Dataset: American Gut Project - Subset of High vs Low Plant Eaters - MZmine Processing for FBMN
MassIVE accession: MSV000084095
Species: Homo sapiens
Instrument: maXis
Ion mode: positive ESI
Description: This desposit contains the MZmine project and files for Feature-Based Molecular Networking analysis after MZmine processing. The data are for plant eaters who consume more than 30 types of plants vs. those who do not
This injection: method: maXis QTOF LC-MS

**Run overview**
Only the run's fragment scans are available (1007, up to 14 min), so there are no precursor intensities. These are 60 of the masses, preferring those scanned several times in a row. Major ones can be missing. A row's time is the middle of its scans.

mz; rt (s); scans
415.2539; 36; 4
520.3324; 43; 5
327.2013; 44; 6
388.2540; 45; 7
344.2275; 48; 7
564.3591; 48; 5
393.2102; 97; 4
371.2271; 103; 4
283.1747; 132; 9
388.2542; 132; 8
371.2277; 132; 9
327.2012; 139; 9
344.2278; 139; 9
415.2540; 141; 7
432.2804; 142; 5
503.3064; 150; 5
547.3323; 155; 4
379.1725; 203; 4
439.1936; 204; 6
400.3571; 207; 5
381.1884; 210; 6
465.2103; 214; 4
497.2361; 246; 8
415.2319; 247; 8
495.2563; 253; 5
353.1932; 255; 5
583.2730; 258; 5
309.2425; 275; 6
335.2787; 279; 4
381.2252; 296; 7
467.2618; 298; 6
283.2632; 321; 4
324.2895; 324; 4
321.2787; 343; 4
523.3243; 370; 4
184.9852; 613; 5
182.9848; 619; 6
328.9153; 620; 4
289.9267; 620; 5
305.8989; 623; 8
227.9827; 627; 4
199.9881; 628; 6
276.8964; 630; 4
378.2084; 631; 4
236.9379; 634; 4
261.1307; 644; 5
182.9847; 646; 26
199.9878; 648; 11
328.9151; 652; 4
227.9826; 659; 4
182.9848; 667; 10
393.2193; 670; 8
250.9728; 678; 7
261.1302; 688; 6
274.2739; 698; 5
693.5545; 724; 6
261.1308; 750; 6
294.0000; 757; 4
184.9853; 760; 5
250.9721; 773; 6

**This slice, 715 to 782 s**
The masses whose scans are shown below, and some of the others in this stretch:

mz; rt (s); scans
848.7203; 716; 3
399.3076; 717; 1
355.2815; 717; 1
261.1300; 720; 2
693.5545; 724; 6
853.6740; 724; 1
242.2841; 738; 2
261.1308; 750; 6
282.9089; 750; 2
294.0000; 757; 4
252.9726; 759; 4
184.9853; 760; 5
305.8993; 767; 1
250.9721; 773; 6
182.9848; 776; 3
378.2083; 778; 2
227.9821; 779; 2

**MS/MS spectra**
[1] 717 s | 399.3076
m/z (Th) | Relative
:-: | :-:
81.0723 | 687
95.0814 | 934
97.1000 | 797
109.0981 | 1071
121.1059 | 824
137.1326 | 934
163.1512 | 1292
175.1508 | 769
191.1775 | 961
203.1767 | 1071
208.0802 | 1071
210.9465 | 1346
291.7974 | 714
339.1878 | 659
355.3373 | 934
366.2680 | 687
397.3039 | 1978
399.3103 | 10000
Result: Low-mass fragments fit 137.1326 C10H17+, 97.1000 C7H13+.

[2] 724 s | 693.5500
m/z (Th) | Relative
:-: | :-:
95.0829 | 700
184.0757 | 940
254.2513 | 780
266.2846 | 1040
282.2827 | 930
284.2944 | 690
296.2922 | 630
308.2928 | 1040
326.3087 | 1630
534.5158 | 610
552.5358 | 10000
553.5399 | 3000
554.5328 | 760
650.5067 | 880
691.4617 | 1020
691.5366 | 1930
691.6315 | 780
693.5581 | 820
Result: Ion formula probably C37H78N2O7P+. A better scan would help confirm this.
Peaks: 184.0757 C12H10NO+; 284.2944 C18H38NO+; 296.2922 C19H38NO+; 308.2928 C20H38NO+; 650.5067 C35H73NO7P+ (loss of C2H5N); 693.5581 precursor

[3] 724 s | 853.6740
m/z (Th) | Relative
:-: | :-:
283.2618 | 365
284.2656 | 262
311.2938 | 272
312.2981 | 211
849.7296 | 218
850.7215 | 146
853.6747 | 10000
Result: Ion formula probably C48H94NaO10+. Another ion of the same compound would help confirm this.

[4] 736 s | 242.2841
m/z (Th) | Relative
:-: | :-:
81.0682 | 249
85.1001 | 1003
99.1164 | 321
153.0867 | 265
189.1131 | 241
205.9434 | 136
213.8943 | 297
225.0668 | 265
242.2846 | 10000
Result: Tentative formulas, best first: C16H36N+, score 0.44. Low-mass fragments fit 99.1164 C7H15+, 85.1001 C6H13+.

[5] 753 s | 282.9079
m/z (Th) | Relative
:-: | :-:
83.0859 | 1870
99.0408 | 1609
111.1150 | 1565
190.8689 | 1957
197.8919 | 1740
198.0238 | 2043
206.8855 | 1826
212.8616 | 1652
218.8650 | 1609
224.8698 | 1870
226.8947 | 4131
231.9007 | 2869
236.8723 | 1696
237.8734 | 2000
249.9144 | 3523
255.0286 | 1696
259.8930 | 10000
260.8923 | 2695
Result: Reads as inorganic or metal-containing ion.

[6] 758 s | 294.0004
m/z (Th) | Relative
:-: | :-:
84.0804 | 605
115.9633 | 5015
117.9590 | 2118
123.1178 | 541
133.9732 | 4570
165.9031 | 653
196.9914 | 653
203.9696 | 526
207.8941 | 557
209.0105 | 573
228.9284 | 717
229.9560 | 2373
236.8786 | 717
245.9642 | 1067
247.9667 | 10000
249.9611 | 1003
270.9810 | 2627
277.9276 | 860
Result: Reads as inorganic or metal-containing ion.

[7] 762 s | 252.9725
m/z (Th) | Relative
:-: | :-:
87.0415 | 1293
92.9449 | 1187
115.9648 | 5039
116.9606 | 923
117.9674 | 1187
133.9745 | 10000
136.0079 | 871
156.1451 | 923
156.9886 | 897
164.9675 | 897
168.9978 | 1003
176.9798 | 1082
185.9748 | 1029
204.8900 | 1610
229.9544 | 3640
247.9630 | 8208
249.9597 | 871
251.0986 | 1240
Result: Reads as inorganic or metal-containing ion.

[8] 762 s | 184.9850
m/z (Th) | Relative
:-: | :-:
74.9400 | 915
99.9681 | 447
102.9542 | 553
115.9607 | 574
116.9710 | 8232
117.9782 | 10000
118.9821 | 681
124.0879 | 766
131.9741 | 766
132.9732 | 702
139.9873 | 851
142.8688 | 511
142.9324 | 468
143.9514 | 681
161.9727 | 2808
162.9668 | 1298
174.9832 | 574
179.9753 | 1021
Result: Reads as inorganic or metal-containing ion.

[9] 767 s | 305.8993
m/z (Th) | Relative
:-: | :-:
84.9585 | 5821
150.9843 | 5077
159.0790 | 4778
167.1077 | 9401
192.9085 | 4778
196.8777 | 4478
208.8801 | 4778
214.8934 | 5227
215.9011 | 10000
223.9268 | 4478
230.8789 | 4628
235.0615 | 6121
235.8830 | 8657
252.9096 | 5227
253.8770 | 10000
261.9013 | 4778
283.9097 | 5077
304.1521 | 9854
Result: Reads as inorganic or metal-containing ion.

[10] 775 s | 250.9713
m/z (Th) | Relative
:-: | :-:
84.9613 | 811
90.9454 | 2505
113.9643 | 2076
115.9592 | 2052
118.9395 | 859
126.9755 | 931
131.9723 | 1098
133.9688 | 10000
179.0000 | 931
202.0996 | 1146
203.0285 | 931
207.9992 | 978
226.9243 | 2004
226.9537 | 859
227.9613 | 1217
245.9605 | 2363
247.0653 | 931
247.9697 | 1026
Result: Reads as inorganic or metal-containing ion.

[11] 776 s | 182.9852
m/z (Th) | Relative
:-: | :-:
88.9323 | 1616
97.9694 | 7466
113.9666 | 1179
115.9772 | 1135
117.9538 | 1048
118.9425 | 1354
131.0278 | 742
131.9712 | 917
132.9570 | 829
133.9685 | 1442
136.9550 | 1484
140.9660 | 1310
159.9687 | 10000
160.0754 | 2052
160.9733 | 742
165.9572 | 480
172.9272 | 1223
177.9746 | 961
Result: Reads as inorganic or metal-containing ion.

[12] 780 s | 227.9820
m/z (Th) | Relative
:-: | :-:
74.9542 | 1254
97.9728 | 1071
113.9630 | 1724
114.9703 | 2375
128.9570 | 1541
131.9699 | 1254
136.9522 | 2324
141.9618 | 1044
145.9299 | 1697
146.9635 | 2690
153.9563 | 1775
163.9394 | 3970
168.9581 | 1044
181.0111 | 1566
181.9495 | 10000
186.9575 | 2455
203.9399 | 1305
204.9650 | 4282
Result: Reads as inorganic or metal-containing ion.

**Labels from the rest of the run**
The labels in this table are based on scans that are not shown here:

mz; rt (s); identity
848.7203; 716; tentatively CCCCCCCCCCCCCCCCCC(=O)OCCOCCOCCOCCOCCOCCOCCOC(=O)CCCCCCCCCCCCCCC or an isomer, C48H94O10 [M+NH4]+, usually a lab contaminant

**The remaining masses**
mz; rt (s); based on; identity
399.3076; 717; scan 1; not assigned
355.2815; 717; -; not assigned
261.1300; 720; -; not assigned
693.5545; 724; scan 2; tentatively C37H78N2O7P+
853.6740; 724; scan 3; tentatively C48H94NaO10+
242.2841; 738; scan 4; not assigned
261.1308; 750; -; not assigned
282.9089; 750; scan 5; probably an inorganic or metal-containing ion
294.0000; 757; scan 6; probably an inorganic or metal-containing ion
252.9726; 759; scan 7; probably an inorganic or metal-containing ion
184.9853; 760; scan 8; probably an inorganic or metal-containing ion
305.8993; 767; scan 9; probably an inorganic or metal-containing ion
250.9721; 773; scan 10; probably an inorganic or metal-containing ion
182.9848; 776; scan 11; probably an inorganic or metal-containing ion
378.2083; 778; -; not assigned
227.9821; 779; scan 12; probably an inorganic or metal-containing ion